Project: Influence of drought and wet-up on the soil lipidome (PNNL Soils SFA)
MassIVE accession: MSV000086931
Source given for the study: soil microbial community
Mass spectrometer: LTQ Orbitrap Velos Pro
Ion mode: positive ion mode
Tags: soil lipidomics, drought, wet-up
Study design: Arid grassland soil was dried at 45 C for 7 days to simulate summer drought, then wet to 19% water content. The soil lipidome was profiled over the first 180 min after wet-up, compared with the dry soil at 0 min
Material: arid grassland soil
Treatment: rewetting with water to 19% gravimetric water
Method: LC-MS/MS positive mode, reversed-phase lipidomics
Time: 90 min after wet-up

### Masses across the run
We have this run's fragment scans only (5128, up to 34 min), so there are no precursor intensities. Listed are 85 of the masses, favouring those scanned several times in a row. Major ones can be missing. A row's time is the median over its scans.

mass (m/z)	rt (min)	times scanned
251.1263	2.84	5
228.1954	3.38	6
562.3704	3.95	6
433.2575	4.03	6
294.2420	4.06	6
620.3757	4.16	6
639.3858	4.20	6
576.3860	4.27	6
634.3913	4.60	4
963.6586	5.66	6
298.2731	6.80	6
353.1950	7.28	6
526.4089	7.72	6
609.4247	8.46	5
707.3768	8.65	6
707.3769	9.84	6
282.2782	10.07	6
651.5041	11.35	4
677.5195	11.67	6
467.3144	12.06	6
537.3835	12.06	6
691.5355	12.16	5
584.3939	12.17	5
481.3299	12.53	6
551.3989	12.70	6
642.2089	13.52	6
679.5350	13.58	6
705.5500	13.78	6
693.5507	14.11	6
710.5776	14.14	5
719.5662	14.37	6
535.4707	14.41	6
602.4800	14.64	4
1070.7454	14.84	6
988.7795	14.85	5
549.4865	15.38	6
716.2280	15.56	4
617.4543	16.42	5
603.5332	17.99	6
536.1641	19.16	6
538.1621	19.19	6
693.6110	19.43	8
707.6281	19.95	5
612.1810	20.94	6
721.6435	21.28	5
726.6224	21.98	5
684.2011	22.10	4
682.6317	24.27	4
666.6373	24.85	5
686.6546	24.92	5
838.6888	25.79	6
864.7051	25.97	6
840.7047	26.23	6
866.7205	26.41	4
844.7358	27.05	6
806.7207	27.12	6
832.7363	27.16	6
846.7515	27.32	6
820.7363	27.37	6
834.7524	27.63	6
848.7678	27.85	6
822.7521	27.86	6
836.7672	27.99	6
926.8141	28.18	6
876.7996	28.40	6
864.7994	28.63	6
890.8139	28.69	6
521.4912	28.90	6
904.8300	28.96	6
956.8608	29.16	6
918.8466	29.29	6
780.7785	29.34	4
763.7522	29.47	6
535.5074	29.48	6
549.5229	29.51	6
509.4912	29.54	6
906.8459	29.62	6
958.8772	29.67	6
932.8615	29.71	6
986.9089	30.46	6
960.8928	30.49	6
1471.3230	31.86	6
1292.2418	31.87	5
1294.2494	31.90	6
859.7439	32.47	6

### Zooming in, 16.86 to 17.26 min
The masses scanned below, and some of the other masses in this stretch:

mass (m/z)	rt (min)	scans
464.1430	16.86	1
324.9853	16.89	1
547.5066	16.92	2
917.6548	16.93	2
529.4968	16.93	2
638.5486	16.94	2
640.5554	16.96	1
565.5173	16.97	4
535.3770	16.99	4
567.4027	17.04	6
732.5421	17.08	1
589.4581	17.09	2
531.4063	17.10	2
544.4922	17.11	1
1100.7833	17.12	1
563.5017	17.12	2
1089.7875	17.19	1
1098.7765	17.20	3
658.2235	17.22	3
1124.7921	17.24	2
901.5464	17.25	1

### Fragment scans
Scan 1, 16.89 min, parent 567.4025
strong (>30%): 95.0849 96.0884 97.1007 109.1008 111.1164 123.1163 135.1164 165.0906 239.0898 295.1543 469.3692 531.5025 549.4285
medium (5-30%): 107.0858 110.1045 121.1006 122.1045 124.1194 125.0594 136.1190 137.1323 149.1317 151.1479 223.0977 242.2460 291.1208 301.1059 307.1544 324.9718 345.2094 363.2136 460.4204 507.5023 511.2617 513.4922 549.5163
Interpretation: Likely formula C36H54O5 ([M+H]+, ion C36H55O5+). Class: Prenol lipids. This scan alone may not settle the call.
Assigned peaks: 307.1544 C17H23O5+ | 301.1059 C17H17O5+ | 295.1543 C16H23O5+ | 291.1208 C16H19O5+ | 239.0898 C12H15O5+ | 165.0906 C10H13O2+ | 151.1479 C11H19+ | 149.1317 C11H17+ | 137.1323 C10H17+ | 135.1164 C10H15+ | 125.0594 C7H9O2+ | 123.1163 C9H15+ | 121.1006 C9H13+ | 111.1164 C8H15+ | 109.1008 C8H13+ | 107.0858 C8H11+ | 97.1007 C7H13+ | 95.0849 C7H11+

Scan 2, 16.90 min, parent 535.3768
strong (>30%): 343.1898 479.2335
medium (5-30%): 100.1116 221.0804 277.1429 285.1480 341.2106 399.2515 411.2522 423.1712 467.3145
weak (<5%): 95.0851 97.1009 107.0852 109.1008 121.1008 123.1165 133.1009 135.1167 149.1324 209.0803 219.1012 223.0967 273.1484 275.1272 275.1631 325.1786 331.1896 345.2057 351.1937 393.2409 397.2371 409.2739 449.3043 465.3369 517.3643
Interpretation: Tentative composition C35H51O4+. Class: Prenol lipids.
Assigned peaks: 467.3145 C30H43O4+ | 411.2522 C26H35O4+ | 399.2515 C25H35O4+ | 397.2371 C25H33O4+ | 393.2409 C26H33O3+ | 345.2057 C21H29O4+ | 343.1898 C21H27O4+ | 341.2106 C22H29O3+ | 285.1480 C18H21O3+ | 277.1429 C16H21O4+ | 275.1272 C16H19O4+ | 221.0804 C12H13O4+ | 135.1167 C10H15+ | 109.1008 C8H13+

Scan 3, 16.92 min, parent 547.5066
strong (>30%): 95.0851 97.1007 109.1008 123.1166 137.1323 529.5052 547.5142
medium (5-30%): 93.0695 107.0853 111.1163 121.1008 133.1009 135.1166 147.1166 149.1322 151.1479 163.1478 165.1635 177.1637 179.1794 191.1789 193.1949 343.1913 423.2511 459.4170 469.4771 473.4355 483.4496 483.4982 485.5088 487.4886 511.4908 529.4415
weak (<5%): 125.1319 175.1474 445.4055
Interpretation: By mass alone: 165.1635 C12H21+, 163.1478 C12H19+, 151.1479 C11H19+, 149.1322 C11H17+, 147.1166 C11H15+, 137.1323 C10H17+, 135.1166 C10H15+, 133.1009 C10H13+, 125.1319 C9H17+, 123.1166 C9H15+, 121.1008 C9H13+, 111.1163 C8H15+, 109.1008 C8H13+, 107.0853 C8H11+, 97.1007 C7H13+, 95.0851 C7H11+, 93.0695 C7H9+.

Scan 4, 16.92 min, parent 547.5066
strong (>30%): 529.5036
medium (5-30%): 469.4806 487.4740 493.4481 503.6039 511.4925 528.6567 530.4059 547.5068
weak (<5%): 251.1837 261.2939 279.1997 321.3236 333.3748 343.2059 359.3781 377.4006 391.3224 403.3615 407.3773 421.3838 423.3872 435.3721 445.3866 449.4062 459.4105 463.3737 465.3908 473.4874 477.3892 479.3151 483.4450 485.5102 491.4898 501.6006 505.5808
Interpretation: Tentative composition C36H67O3+. This scan alone may not settle the call.

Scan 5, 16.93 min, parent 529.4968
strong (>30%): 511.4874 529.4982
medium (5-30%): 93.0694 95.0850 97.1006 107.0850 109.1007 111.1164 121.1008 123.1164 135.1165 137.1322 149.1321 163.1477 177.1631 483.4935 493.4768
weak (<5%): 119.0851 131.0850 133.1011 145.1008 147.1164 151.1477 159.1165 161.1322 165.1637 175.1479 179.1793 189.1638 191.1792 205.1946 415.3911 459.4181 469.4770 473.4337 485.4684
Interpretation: Tentative composition C36H65O2+.
Assigned peaks: 529.4982 C36H65O2+ (precursor) | 511.4874 C36H63O+ | 493.4768 C36H61+ | 485.4684 C34H61O+ | 483.4935 C35H63+ | 473.4337 C32H57O2+ | 469.4770 C34H61+ | 459.4181 C31H55O2+ | 415.3911 C29H51O+ | 205.1946 C15H25+ | 191.1792 C14H23+ | 189.1638 C14H21+ | 179.1793 C13H23+ | 177.1631 C13H21+ | 175.1479 C13H19+ | 165.1637 C12H21+ | 163.1477 C12H19+ | 161.1322 C12H17+ | 159.1165 C12H15+ | 151.1477 C11H19+ | 149.1321 C11H17+ | 147.1164 C11H15+ | 145.1008 C11H13+ | 137.1322 C10H17+ | 135.1165 C10H15+ | 133.1011 C10H13+ | 131.0850 C10H11+ | 123.1164 C9H15+ | 121.1008 C9H13+ | 119.0851 C9H11+ | 111.1164 C8H15+ | 109.1007 C8H13+ | 107.0850 C8H11+ | 97.1006 C7H13+ | 95.0850 C7H11+ | 93.0694 C7H9+

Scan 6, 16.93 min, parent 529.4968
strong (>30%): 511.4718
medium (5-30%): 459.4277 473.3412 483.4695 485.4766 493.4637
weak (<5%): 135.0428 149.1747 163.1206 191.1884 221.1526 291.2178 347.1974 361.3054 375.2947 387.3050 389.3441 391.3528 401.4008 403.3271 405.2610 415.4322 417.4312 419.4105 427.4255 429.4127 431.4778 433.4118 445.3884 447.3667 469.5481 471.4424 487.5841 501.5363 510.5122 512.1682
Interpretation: Tentative composition C36H65O2+. This scan alone may not settle the call. Much of the strong signal is not assigned to this ion.

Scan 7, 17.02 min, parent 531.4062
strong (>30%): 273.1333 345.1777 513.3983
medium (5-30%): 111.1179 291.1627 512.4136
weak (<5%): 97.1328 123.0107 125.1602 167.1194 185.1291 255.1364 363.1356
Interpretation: Tentative composition C30H59O5S+. This scan alone may not settle the call.

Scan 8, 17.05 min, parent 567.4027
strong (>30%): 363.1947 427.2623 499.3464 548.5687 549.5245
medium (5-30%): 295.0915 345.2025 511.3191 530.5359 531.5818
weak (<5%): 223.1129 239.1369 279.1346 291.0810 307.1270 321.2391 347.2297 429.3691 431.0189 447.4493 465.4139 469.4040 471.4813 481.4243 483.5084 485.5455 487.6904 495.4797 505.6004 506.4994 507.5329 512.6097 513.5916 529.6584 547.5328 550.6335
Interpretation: The ion is C36H55O5+. This scan alone may not settle the call. Much of the strong signal is not assigned to this ion.

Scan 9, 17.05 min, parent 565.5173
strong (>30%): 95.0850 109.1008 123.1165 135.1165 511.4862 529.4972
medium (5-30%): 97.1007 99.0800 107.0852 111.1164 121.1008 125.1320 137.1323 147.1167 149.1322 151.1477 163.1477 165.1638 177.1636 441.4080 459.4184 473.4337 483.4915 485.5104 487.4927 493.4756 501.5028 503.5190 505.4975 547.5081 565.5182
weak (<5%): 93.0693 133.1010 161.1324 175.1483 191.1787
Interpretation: The ion is C36H69O4+. Class: Fatty Acyls.
Assigned peaks: 565.5182 C36H69O4+ (precursor) | 547.5081 C36H67O3+ | 529.4972 C36H65O2+ | 511.4862 C36H63O+ | 505.4975 C34H65O2+ | 503.5190 C35H67O+ | 501.5028 C35H65O+ | 493.4756 C36H61+ | 483.4915 C35H63+ | 191.1787 C14H23+ | 177.1636 C13H21+ | 175.1483 C13H19+ | 165.1638 C12H21+ | 163.1477 C12H19+ | 161.1324 C12H17+ | 151.1477 C11H19+ | 149.1322 C11H17+ | 147.1167 C11H15+ | 137.1323 C10H17+ | 135.1165 C10H15+ | 133.1010 C10H13+ | 125.1320 C9H17+ | 123.1165 C9H15+ | 121.1008 C9H13+ | 111.1164 C8H15+ | 109.1008 C8H13+ | 107.0852 C8H11+ | 99.0800 C6H11O+ | 97.1007 C7H13+ | 95.0850 C7H11+ | 93.0693 C7H9+

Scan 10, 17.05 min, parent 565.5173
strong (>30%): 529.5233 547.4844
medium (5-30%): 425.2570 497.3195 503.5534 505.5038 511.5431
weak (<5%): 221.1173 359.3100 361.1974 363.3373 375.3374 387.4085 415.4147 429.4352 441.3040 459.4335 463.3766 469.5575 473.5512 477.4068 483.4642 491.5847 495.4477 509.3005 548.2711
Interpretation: The ion is C36H69O4+. This scan alone may not settle the call. Much of the strong signal is not assigned to this ion.

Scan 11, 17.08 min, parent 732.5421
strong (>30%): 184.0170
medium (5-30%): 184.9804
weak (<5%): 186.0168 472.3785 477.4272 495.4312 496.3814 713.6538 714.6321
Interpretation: Tentative composition C40H77NO8P+. What was isolated is the M+2 isotope of that ion.

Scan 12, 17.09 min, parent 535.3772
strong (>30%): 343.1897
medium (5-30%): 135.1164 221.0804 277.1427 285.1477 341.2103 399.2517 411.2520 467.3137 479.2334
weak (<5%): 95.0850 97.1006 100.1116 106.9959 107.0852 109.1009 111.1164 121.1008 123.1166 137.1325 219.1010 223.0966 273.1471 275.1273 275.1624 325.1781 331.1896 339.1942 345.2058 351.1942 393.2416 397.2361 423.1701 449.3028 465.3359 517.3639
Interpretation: Tentative composition C35H51O4+. Class: Prenol lipids.
Assigned peaks: 467.3137 C30H43O4+ | 411.2520 C26H35O4+ | 399.2517 C25H35O4+ | 397.2361 C25H33O4+ | 393.2416 C26H33O3+ | 343.1897 C21H27O4+ | 341.2103 C22H29O3+ | 285.1477 C18H21O3+ | 277.1427 C16H21O4+ | 275.1273 C16H19O4+ | 221.0804 C12H13O4+ | 135.1164 C10H15+

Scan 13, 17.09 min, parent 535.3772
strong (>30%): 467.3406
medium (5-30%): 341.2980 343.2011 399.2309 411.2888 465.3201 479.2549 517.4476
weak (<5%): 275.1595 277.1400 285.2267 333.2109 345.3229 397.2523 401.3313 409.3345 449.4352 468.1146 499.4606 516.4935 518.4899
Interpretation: Tentative composition C35H51O4+. This scan alone may not settle the call. Much of the strong signal is not assigned to this ion.

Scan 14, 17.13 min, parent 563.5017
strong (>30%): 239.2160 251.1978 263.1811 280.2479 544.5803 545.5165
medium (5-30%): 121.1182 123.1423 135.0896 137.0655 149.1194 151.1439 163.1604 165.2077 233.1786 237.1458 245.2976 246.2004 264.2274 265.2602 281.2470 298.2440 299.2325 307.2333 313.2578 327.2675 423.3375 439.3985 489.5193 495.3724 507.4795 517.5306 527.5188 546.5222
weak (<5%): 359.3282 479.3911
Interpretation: The ion is C36H67O4+. This scan alone may not settle the call.

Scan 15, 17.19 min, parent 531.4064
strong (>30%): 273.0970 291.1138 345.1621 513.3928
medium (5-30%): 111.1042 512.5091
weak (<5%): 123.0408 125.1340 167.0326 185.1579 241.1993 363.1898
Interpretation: Tentative composition C30H59O5S+. This scan alone may not settle the call. Much of the strong signal is not assigned to this ion.

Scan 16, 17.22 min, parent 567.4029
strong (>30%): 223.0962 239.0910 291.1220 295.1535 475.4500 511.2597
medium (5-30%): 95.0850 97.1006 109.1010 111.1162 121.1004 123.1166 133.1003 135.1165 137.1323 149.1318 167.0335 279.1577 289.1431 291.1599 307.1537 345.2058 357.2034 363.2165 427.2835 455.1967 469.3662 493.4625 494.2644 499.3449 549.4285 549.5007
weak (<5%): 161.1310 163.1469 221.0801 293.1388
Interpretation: Likely formula C36H54O5 ([M+H]+, ion C36H55O5+).
Assigned peaks: 469.3662 C31H49O3+ | 427.2835 C27H39O4+ | 363.2165 C21H31O5+ | 357.2034 C22H29O4+ | 345.2058 C21H29O4+ | 307.1537 C17H23O5+ | 295.1535 C16H23O5+ | 293.1388 C16H21O5+ | 291.1220 C16H19O5+ | 289.1431 C17H21O4+ | 279.1577 C16H23O4+ | 239.0910 C12H15O5+ | 223.0962 C12H15O4+ | 221.0801 C12H13O4+ | 167.0335 C8H7O4+ | 163.1469 C12H19+ | 149.1318 C11H17+ | 137.1323 C10H17+ | 135.1165 C10H15+ | 133.1003 C10H13+ | 123.1166 C9H15+ | 121.1004 C9H13+ | 111.1162 C8H15+ | 109.1010 C8H13+ | 97.1006 C7H13+ | 95.0850 C7H11+

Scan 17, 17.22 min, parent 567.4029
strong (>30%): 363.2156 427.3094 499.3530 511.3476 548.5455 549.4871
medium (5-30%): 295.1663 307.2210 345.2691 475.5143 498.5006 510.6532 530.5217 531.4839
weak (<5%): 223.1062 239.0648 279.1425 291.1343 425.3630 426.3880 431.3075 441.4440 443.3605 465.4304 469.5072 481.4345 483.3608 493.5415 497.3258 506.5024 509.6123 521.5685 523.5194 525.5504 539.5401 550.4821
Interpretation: Tentative composition C36H55O5+.

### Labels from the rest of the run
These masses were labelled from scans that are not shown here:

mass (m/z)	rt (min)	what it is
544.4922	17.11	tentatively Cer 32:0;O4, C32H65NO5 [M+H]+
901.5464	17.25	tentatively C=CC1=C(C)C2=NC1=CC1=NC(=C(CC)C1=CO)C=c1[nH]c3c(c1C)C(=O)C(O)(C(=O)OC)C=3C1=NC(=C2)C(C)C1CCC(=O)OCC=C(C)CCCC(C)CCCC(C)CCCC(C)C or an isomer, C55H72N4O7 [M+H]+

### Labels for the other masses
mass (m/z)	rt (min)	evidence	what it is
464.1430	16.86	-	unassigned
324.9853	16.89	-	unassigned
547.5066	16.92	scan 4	tentatively C36H67O3+
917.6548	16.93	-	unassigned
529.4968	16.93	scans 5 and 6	tentatively C36H65O2+
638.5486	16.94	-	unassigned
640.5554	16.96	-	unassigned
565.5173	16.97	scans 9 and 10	C36H69O4+
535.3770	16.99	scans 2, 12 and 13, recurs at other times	tentatively C35H51O4+ (perhaps background, or a peak's tail)
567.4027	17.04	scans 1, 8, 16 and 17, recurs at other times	probably C36H54O5 [M+H]+ (perhaps background, or a peak's tail)
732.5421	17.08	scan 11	perhaps an isotope peak of C40H77NO8P+
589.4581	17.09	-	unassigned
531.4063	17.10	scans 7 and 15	tentatively C30H59O5S+
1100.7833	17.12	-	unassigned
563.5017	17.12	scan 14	probably C36H67O4+
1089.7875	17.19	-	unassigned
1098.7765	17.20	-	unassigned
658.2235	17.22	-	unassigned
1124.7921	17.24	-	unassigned